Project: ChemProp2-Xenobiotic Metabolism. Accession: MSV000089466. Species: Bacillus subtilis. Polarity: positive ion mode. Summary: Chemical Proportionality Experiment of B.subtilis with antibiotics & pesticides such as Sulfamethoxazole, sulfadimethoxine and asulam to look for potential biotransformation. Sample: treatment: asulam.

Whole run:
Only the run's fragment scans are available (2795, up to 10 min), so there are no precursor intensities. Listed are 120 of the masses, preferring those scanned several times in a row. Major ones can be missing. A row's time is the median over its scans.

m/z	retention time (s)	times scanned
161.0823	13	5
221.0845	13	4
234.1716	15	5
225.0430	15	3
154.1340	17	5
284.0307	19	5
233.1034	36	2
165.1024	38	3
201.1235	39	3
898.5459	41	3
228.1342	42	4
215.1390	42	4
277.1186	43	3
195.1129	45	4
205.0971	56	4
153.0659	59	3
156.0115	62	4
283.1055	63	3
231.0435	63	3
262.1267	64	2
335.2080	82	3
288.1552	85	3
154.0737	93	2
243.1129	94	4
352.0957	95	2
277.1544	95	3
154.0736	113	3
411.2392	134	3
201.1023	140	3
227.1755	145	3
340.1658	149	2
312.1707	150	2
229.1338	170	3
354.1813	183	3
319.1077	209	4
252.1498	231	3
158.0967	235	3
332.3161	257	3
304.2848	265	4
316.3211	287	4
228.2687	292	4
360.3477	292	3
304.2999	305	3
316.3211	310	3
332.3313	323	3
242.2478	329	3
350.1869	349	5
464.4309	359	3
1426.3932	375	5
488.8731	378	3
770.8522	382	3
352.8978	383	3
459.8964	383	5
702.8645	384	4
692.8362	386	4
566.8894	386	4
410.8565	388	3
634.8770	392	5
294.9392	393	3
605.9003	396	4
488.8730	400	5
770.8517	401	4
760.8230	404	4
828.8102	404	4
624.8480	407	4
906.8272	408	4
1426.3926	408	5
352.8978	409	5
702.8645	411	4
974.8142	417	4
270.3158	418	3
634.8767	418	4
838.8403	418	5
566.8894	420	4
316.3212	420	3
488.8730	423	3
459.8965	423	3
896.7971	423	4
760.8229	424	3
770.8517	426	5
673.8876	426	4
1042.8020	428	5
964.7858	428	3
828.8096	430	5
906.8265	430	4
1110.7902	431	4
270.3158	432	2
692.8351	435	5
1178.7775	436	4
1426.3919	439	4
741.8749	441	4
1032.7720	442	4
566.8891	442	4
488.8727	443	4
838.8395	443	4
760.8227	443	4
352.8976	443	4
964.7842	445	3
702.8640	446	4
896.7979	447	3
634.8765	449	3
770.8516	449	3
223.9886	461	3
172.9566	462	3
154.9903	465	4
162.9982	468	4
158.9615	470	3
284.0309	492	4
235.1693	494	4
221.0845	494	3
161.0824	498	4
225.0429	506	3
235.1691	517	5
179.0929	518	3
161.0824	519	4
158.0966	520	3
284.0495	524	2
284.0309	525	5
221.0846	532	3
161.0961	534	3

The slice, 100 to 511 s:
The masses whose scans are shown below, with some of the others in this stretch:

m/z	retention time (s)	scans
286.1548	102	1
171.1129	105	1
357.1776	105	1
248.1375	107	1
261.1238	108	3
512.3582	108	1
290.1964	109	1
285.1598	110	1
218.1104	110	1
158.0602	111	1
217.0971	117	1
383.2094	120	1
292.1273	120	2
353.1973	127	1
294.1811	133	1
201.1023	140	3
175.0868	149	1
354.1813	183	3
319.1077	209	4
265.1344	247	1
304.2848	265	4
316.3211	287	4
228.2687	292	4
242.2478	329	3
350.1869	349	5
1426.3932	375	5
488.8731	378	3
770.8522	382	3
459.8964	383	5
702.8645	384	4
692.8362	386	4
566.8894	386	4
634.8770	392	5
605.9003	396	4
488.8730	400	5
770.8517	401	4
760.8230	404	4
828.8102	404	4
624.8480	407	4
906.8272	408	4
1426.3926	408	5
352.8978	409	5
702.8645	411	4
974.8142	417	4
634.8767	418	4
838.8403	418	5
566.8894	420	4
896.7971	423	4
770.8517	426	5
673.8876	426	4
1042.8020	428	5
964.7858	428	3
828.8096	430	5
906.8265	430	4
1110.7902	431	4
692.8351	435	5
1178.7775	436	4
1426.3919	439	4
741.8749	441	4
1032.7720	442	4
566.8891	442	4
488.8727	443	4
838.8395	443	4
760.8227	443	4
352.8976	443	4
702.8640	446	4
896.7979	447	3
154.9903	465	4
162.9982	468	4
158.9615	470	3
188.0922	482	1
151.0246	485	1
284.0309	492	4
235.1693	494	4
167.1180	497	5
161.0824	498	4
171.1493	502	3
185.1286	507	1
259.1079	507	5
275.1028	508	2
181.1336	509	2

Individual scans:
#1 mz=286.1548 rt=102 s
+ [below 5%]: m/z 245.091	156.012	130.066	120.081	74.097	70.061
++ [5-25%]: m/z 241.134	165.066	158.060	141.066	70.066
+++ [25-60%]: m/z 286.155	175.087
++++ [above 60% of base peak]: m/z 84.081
Ion C16H20N3O2+, likely [M+H]+ of C16H19N3O2; structure open. (p = 0.87).
Peak assignments: m/z 70.066 C4H8N+ | m/z 74.097 C4H12N+ | m/z 84.081 C5H10N+ | m/z 120.081 C8H10N+ | m/z 141.066 C6H9N2O2+ | m/z 158.060 C10H8NO+ | m/z 165.066 C8H9N2O2+ | m/z 175.087 C10H11N2O+ | m/z 241.134 C15H17N2O+ loss of CH3NO | m/z 286.155 C16H20N3O2+ precursor
Candidates for C16H19N3O2 [M+H]+, with the chance of each: NC1(C(=O)NCc2cc(=O)[nH]c3ccccc23)CCCC1 (11%) | N-[(2-oxo-1H-quinolin-4-yl)methyl]piperidine-2-carboxamide, O=C(NCc1cc(=O)[nH]c2ccccc12)C1CCCCN1 (5%) | something else (84%)

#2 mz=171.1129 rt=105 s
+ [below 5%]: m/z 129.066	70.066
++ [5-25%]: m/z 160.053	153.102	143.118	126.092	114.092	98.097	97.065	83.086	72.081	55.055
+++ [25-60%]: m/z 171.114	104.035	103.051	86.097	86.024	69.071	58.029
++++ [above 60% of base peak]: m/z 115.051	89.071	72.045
Ion C8H15N2O2+, likely [M+H]+ of C8H14N2O2; structure open. (p = 0.82).
Peak assignments: m/z 55.055 C4H7+ | m/z 58.029 C2H4NO+ | m/z 69.071 C5H9+ | m/z 72.045 C3H6NO+ loss of C5H9NO | m/z 72.081 C4H10N+ loss of C4H5NO2 | m/z 83.086 C6H11+ loss of C2H4N2O2 | m/z 86.024 C3H4NO2+ loss of C5H11N | m/z 86.097 C5H12N+ loss of C3H3NO2 | m/z 89.071 C3H9N2O+ loss of C5H6O | m/z 97.065 C6H9O+ loss of C2H6N2O | m/z 98.097 C6H12N+ loss of C2H3NO2 | m/z 103.051 C3H7N2O2+ loss of C5H8 | m/z 114.092 C6H12NO+ loss of C2H3NO | m/z 115.051 C4H7N2O2+ loss of C4H8 | m/z 126.092 C7H12NO+ loss of CH3NO | m/z 129.066 C5H9N2O2+ loss of C3H6 | m/z 143.118 C7H15N2O+ loss of CO | m/z 153.102 C8H13N2O+ loss of H2O | m/z 171.114 C8H15N2O2+ precursor

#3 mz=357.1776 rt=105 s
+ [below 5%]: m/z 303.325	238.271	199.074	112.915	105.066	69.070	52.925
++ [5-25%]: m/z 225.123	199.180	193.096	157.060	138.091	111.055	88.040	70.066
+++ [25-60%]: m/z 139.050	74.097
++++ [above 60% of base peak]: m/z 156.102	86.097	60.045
By mass alone: 156.102 C8H14NO2+, 139.050 C6H7N2O2+, 111.055 C5H7N2O+, 88.040 C3H6NO2+, 86.097 C5H12N+, 70.066 C4H8N+. Commonly read as 86.097 (leucine or isoleucine immonium), though other structures fit.

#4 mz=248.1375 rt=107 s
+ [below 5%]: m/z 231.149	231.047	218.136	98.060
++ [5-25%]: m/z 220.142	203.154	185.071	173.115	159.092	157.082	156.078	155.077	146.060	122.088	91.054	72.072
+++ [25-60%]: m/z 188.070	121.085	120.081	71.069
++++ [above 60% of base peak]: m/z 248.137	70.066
Mass differences fit CO to 220.142. By mass alone: 159.092 C10H11N2+, 120.081 C8H10N+, 91.054 C7H7+. Commonly read as 159.092 (tryptophan immonium), 120.081 (phenylalanine immonium), though other structures fit.

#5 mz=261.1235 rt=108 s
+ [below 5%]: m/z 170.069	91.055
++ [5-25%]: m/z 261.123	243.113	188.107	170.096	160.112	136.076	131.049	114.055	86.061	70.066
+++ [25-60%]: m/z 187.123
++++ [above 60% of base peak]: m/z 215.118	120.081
Likely cyclo(-L-Phe-D-6-Hyp), O=C1C(Cc2ccccc2)N=C(O)C2(O)CCCN12 or a close isomer (C14H16N2O3, [M+H]+). (p = 0.72).
Peak assignments: m/z 70.066 C4H8N+ | m/z 86.061 C4H8NO+ | m/z 114.055 C5H8NO2+ | m/z 120.081 C8H10N+ | m/z 131.049 C9H7O+ | m/z 136.076 C8H10NO+ | m/z 160.112 C11H14N+ | m/z 170.096 C12H12N+ loss of C2H5NO3 | m/z 187.123 C12H15N2+ loss of C2H2O3 | m/z 188.107 C12H14NO+ loss of C2H3NO2 | m/z 215.118 C13H15N2O+ loss of CH2O2 | m/z 243.113 C14H15N2O2+ loss of H2O | m/z 261.123 C14H17N2O3+ precursor

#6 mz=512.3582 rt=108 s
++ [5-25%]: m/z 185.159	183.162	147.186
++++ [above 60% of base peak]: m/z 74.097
By mass alone: 74.097 C4H12N+. Tentative formulas, best first: C28H50NO7+, score 0.48.

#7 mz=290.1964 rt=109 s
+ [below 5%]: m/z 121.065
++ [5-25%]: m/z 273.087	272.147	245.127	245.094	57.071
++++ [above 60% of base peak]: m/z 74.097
Tentative formulas, best first: C14H28NO5+, score 0.56. Top candidate: [M+H]+ of C14H27NO5. Assuming C14H28NO5+: assigned ions: 74.097 C4H12N+, 57.071 C4H9+.

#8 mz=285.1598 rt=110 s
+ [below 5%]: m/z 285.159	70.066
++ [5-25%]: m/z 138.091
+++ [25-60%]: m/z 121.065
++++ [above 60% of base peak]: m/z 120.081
[M+H]+ of C17H20N2O2; best candidate, uncertain: 2-amino-N-[2-(4-hydroxyphenyl)ethyl]-3-phenylpropanamide, NC(Cc1ccccc1)C(=O)NCCc1ccc(O)cc1. (p = 0.63).
Peak assignments: m/z 120.081 C8H10N+ | m/z 121.065 C8H9O+ | m/z 138.091 C8H12NO+ | m/z 285.159 C17H21N2O2+ precursor
Candidates for C17H20N2O2 [M+H]+, with the chance of each: 2-amino-N-[2-(4-hydroxyphenyl)ethyl]-3-phenylpropanamide, NC(Cc1ccccc1)C(=O)NCCc1ccc(O)cc1 (63%) | something else (37%)

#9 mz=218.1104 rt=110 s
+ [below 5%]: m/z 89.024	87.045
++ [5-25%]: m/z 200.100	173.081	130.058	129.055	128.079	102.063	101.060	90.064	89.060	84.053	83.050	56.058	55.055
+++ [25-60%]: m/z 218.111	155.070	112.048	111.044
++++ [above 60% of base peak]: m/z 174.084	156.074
Ion formula C10H17O5+; adduct and structure open. The selected precursor is its M+1 isotope peak.

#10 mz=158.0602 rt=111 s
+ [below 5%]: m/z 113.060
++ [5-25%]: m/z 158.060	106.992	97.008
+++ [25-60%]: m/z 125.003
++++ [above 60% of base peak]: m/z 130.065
Ion formula C10H8NO+; adduct and structure open. May be an in-source fragment. (p = 0.99).
Peak assignments: m/z 130.065 C9H8N+ loss of CO | m/z 158.060 C10H8NO+ precursor

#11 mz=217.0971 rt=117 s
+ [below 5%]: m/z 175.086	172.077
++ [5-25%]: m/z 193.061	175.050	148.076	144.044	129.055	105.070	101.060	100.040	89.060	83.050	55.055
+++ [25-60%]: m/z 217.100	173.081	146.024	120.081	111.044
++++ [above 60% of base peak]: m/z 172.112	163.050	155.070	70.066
Ion formula C12H13N2O2+; adduct and structure open. This ion alone may not settle the call. (p = 0.96).
Peak assignments: m/z 55.055 C4H7+ | m/z 70.066 C4H8N+ | m/z 83.050 C5H7O+ | m/z 100.040 C4H6NO2+ | m/z 101.060 C5H9O2+ | m/z 105.070 C8H9+ | m/z 111.044 C6H7O2+ | m/z 120.081 C8H10N+ loss of C4H3NO2 | m/z 144.044 C9H6NO+ loss of C3H7NO | m/z 148.076 C9H10NO+ loss of C3H3NO | m/z 163.050 C8H7N2O2+ loss of C4H6 | m/z 175.050 C9H7N2O2+ loss of C3H6 | m/z 217.100 C12H13N2O2+ precursor

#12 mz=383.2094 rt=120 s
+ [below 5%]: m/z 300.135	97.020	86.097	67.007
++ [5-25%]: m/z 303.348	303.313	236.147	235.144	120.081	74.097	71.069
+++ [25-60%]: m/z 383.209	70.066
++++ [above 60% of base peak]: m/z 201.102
By mass alone: 120.081 C8H10N+, 74.097 C4H12N+, 70.066 C4H8N+. Commonly read as 70.066 (proline immonium), though other structures fit. Tentative formulas, best first: C19H32N2O4P+, score 0.11.

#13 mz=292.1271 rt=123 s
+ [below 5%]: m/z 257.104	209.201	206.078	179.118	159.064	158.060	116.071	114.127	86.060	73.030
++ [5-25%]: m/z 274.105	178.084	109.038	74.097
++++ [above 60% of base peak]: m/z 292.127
Ion formula C12H19N3NaO4+; adduct and structure open. This ion alone may not settle the call. (p = 0.93).
Peak assignments: m/z 74.097 C4H12N+ | m/z 86.060 C4H8NO+ | m/z 109.038 C3H6N2NaO+ | m/z 116.071 C5H10NO2+ | m/z 158.060 C10H8NO+ | m/z 178.084 C8H13NNaO2+ | m/z 206.078 C9H13NNaO3+ loss of C3H6N2O | m/z 292.127 C12H19N3NaO4+ precursor

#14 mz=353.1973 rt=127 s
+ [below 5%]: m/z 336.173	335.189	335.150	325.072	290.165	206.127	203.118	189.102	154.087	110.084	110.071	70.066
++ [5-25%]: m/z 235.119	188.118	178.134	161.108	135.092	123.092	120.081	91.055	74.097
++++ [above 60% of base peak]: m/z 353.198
Ion C20H25N4O2+, likely [M+H]+ of C20H24N4O2; structure open. (p = 0.85).
Peak assignments: m/z 70.066 C4H8N+ | m/z 74.097 C4H12N+ | m/z 91.055 C7H7+ | m/z 110.071 C5H8N3+ | m/z 120.081 C8H10N+ | m/z 123.092 C7H11N2+ | m/z 135.092 C8H11N2+ | m/z 154.087 C8H12NO2+ | m/z 161.108 C10H13N2+ | m/z 178.134 C10H16N3+ | m/z 188.118 C11H14N3+ | m/z 189.102 C11H13N2O+ | m/z 203.118 C12H15N2O+ | m/z 235.119 C11H15N4O2+ | m/z 290.165 C19H20N3+ loss of CH5NO2 | m/z 353.198 C20H25N4O2+ precursor

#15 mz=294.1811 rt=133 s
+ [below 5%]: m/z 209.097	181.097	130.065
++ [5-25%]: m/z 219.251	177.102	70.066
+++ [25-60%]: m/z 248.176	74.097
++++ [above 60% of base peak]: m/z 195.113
Best ion formula, uncertain: C15H24N3O3+. (p = 0.60).
Peak assignments: m/z 70.066 C4H8N+ | m/z 74.097 C4H12N+ | m/z 177.102 C10H13N2O+ | m/z 195.113 C10H15N2O2+ loss of C5H9NO | m/z 248.176 C14H22N3O+ loss of CH2O2

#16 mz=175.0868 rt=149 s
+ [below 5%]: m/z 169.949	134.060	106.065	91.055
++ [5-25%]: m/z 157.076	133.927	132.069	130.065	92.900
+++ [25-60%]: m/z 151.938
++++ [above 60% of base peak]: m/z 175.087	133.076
Ion C10H11N2O+, likely [M+H]+ of C10H10N2O; structure open. (p = 0.90).
Peak assignments: m/z 91.055 C7H7+ loss of C3H4N2O | m/z 106.065 C7H8N+ loss of C3H3NO | m/z 130.065 C9H8N+ loss of CH3NO | m/z 132.069 C8H8N2+• | m/z 133.076 C8H9N2+ loss of C2H2O | m/z 157.076 C10H9N2+ loss of H2O | m/z 175.087 C10H11N2O+ precursor

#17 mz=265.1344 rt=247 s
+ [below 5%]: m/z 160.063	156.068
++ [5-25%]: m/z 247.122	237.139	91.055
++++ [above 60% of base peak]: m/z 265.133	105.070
Tentative formulas, best first: C17H17N2O+, score 0.71. Top candidate: [M+H]+ of C17H16N2O. Assuming C17H17N2O+: fragment formulas: 237.139 C16H17N2+, 105.070 C8H9+, 91.055 C7H7+.

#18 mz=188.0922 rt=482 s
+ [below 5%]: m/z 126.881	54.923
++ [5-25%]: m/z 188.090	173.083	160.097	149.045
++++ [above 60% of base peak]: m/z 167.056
Likely siloxane background ion. (p = 0.95)

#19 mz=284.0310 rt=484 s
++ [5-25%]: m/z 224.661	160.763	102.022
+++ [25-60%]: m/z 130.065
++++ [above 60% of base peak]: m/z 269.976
Likely inorganic or metal-containing ion. This scan alone may not settle the call. (p = 0.73)

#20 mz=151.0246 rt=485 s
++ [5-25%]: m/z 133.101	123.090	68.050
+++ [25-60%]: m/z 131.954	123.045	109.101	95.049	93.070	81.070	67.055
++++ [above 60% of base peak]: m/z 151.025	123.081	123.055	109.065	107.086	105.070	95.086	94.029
No confident match or formula.

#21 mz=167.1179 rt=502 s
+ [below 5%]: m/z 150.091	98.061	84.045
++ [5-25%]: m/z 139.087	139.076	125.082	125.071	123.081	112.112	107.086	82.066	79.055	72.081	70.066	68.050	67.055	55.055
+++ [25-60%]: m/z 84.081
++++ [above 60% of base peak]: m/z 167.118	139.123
Ion formula C9H15N2O+; adduct and structure open. (p = 0.99).
Peak assignments: m/z 55.055 C4H7+ | m/z 67.055 C5H7+ | m/z 68.050 C4H6N+ loss of C5H9NO | m/z 70.066 C4H8N+ loss of C5H7NO | m/z 72.081 C4H10N+ loss of C5H5NO | m/z 79.055 C6H7+ loss of C3H8N2O | m/z 82.066 C5H8N+ loss of C4H7NO | m/z 84.045 C4H6NO+ loss of C5H9N | m/z 84.081 C5H10N+ loss of C4H5NO | m/z 98.061 C5H8NO+ loss of C4H7N | m/z 107.086 C8H11+ loss of CH4N2O | m/z 112.112 C7H14N+ loss of C2HNO | m/z 123.081 C8H11O+ loss of CH4N2 | m/z 125.071 C6H9N2O+ loss of C3H6 | m/z 139.087 C7H11N2O+ loss of C2H4 | m/z 139.123 C8H15N2+ loss of CO | m/z 150.091 C9H12NO+ loss of NH3 | m/z 167.118 C9H15N2O+ precursor

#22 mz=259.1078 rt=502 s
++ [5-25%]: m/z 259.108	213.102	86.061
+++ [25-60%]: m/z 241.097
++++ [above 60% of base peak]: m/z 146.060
Ion formula C14H15N2O3+; adduct and structure open. (p = 1.00).
Peak assignments: m/z 86.061 C4H8NO+ | m/z 146.060 C9H8NO+ | m/z 213.102 C13H13N2O+ loss of CH2O2 | m/z 241.097 C14H13N2O2+ loss of H2O | m/z 259.108 C14H15N2O3+ precursor
Candidates for C14H14N2O3 [M+H]+, with the chance of each: O=C1C(=Cc2ccccc2)NC(=O)C2(O)CCCN12 (15%) | O=C1CCCN1C(=O)Cc1c[nH]c2ccc(O)cc12 (in silico) (5%) | something else (80%)

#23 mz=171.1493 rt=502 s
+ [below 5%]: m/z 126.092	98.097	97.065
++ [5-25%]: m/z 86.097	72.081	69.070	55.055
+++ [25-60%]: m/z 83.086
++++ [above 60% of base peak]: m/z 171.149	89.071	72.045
Ion C9H19N2O+, likely [M+H]+ of C9H18N2O; structure open. (p = 0.94).
Peak assignments: m/z 55.055 C4H7+ | m/z 69.070 C5H9+ | m/z 72.045 C3H6NO+ loss of C6H13N | m/z 72.081 C4H10N+ loss of C5H9NO | m/z 83.086 C6H11+ loss of C3H8N2O | m/z 86.097 C5H12N+ loss of C4H7NO | m/z 89.071 C3H9N2O+ loss of C6H10 | m/z 126.092 C7H12NO+ loss of C2H7N | m/z 171.149 C9H19N2O+ precursor
Candidates for C9H18N2O [M+H]+, with the chance of each: 3-Cyclohexyl-1,1-dimethylurea, CN(C)C(=O)NC1CCCCC1 (19%) | something else (81%)

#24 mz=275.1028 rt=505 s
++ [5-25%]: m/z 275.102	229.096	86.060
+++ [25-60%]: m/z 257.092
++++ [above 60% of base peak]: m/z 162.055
Ion C14H15N2O4+, likely [M+H]+ of C14H14N2O4; structure open. (p = 0.96).
Peak assignments: m/z 86.060 C4H8NO+ | m/z 162.055 C9H8NO2+ | m/z 257.092 C14H13N2O3+ loss of H2O | m/z 275.102 C14H15N2O4+ precursor
Candidates for C14H14N2O4 [M+H]+, with the chance of each: 4-[(4-oxo-1H-quinoline-2-carbonyl)amino]butanoic acid, O=C(O)CCCNC(=O)c1cc(=O)c2ccccc2[nH]1 (13%) | O=C1NC(=Cc2ccc(O)cc2)C(=O)N2CC(O)CC12 (in silico) (4%) | something else (83%)

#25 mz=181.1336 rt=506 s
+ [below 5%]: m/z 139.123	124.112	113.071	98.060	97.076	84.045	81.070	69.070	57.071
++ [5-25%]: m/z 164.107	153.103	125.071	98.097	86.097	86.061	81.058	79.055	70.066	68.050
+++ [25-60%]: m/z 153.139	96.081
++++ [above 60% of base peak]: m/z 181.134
Ion formula C10H17N2O+; adduct and structure open. (p = 1.00).
Peak assignments: m/z 57.071 C4H9+ | m/z 68.050 C4H6N+ | m/z 69.070 C5H9+ | m/z 70.066 C4H8N+ | m/z 79.055 C6H7+ | m/z 81.070 C6H9+ | m/z 84.045 C4H6NO+ loss of C6H11N | m/z 86.061 C4H8NO+ loss of C6H9N | m/z 86.097 C5H12N+ loss of C5H5NO | m/z 96.081 C6H10N+ loss of C4H7NO | m/z 97.076 C5H9N2+ loss of C5H8O | m/z 98.060 C5H8NO+ loss of C5H9N | m/z 98.097 C6H12N+ loss of C4H5NO | m/z 113.071 C5H9N2O+ loss of C5H8 | m/z 124.112 C8H14N+ loss of C2H3NO | m/z 125.071 C6H9N2O+ loss of C4H8 | m/z 139.123 C8H15N2+ loss of C2H2O | m/z 153.103 C8H13N2O+ loss of C2H4 | m/z 153.139 C9H17N2+ loss of CO | m/z 164.107 C10H14NO+ loss of NH3 | m/z 181.134 C10H17N2O+ precursor

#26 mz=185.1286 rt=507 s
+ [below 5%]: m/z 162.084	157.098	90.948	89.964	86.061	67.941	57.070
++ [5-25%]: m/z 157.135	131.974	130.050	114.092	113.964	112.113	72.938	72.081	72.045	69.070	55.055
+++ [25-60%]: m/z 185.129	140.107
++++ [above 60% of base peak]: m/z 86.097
Ion formula C9H17N2O2+; adduct and structure open. (p = 0.99).
Peak assignments: m/z 55.055 C4H7+ | m/z 57.070 C4H9+ | m/z 69.070 C5H9+ | m/z 72.045 C3H6NO+ | m/z 72.081 C4H10N+ | m/z 86.061 C4H8NO+ loss of C5H9NO | m/z 86.097 C5H12N+ loss of C4H5NO2 | m/z 112.113 C7H14N+ loss of C2H3NO2 | m/z 114.092 C6H12NO+ loss of C3H5NO | m/z 140.107 C8H14NO+ loss of CH3NO | m/z 157.135 C8H17N2O+ loss of CO | m/z 185.129 C9H17N2O2+ precursor
Candidates for C9H16N2O2 [M+H]+, with the chance of each: 3-[(2S)-Butan-2-yl]-6-methylpiperazine-2,5-dione, CCC(C)C1NC(=O)C(C)NC1=O (7%) | 3-methyl-6-(2-methylpropyl)piperazine-2,5-dione, CC(C)CC1NC(=O)C(C)NC1=O (6%) | something else (87%)

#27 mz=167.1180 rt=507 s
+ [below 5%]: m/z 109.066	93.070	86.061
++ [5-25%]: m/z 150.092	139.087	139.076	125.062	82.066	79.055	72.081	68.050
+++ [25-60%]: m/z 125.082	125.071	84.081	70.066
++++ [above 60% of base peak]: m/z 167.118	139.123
Ion formula C9H15N2O+; adduct and structure open. (p = 0.99).
Peak assignments: m/z 68.050 C4H6N+ loss of C5H9NO | m/z 70.066 C4H8N+ loss of C5H7NO | m/z 72.081 C4H10N+ loss of C5H5NO | m/z 79.055 C6H7+ loss of C3H8N2O | m/z 82.066 C5H8N+ loss of C4H7NO | m/z 84.081 C5H10N+ loss of C4H5NO | m/z 86.061 C4H8NO+ loss of C5H7N | m/z 93.070 C7H9+ loss of C2H6N2O | m/z 109.066 C7H9O+ loss of C2H6N2 | m/z 125.071 C6H9N2O+ loss of C3H6 | m/z 139.087 C7H11N2O+ loss of C2H4 | m/z 139.123 C8H15N2+ loss of CO | m/z 150.092 C9H12NO+ loss of NH3 | m/z 167.118 C9H15N2O+ precursor

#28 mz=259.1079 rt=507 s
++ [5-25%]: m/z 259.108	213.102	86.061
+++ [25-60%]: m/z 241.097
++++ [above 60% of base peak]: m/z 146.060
Ion formula C14H15N2O3+; adduct and structure open. (p = 1.00).
Peak assignments: m/z 86.061 C4H8NO+ | m/z 146.060 C9H8NO+ | m/z 213.102 C13H13N2O+ loss of CH2O2 | m/z 241.097 C14H13N2O2+ loss of H2O | m/z 259.108 C14H15N2O3+ precursor
Candidates for C14H14N2O3 [M+H]+, with the chance of each: O=C1C(=Cc2ccccc2)NC(=O)C2(O)CCCN12 (15%) | O=C1CCCN1C(=O)Cc1c[nH]c2ccc(O)cc12 (in silico) (5%) | something else (80%)

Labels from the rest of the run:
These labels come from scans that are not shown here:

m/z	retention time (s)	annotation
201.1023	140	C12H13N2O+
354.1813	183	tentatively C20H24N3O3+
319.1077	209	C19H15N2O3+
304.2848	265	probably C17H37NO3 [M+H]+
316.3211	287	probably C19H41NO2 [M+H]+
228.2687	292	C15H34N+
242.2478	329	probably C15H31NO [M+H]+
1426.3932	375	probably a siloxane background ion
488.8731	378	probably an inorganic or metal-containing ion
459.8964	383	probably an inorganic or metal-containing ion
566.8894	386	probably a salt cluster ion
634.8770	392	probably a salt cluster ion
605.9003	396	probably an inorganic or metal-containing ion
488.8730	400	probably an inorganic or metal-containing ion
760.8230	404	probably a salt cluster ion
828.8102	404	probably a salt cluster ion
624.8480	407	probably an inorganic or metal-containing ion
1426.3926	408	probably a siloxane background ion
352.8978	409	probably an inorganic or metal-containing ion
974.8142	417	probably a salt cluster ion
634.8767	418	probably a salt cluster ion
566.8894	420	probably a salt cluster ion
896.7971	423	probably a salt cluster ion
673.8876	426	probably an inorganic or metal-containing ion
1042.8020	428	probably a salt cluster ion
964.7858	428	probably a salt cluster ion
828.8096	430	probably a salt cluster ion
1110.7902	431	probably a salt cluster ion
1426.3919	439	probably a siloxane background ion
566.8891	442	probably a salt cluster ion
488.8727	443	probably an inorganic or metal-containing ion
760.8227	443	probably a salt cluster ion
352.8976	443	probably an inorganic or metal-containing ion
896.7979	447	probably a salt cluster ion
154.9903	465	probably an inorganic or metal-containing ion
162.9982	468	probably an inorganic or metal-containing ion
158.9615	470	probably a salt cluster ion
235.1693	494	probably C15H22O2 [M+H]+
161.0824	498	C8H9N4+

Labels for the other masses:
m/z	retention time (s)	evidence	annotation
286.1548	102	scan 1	probably C16H19N3O2 [M+H]+
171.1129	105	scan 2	probably C8H14N2O2 [M+H]+
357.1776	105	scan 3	unknown
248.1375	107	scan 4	unknown
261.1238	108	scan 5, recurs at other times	likely cyclo(-L-Phe-D-6-Hyp) or an isomer, C14H16N2O3 [M+H]+ (perhaps background, or a peak's tail)
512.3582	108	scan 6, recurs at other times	unknown (perhaps background, or a peak's tail)
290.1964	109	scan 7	unknown
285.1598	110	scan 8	tentatively 2-amino-N-[2-(4-hydroxyphenyl)ethyl]-3-phenylpropanamide, C17H20N2O2 [M+H]+
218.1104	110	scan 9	perhaps an isotope peak of C10H17O5+
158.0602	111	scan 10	C10H8NO+
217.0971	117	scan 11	probably C12H13N2O2+
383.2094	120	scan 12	unknown
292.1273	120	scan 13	probably C12H19N3NaO4+
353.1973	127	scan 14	probably C20H24N4O2 [M+H]+
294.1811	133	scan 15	tentatively C15H24N3O3+
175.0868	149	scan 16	probably C10H10N2O [M+H]+
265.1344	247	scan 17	unknown
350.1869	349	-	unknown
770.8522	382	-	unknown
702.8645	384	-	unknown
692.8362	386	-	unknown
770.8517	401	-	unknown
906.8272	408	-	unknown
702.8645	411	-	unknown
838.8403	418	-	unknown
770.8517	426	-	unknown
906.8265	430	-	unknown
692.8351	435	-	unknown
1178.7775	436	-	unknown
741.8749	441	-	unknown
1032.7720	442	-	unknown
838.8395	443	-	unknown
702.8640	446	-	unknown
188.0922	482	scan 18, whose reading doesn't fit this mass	unknown
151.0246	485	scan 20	unknown
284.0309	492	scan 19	probably an inorganic or metal-containing ion
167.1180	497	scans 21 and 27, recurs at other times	C9H15N2O+ (perhaps background, or a peak's tail)
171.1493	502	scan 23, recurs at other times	probably C9H18N2O [M+H]+ (perhaps background, or a peak's tail)
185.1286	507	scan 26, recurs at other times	C9H17N2O2+ (perhaps background, or a peak's tail)
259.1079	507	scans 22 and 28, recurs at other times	C14H15N2O3+ (perhaps background, or a peak's tail)
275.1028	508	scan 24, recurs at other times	probably C14H14N2O4 [M+H]+ (perhaps background, or a peak's tail)
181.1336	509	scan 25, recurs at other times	C10H17N2O+ (perhaps background, or a peak's tail)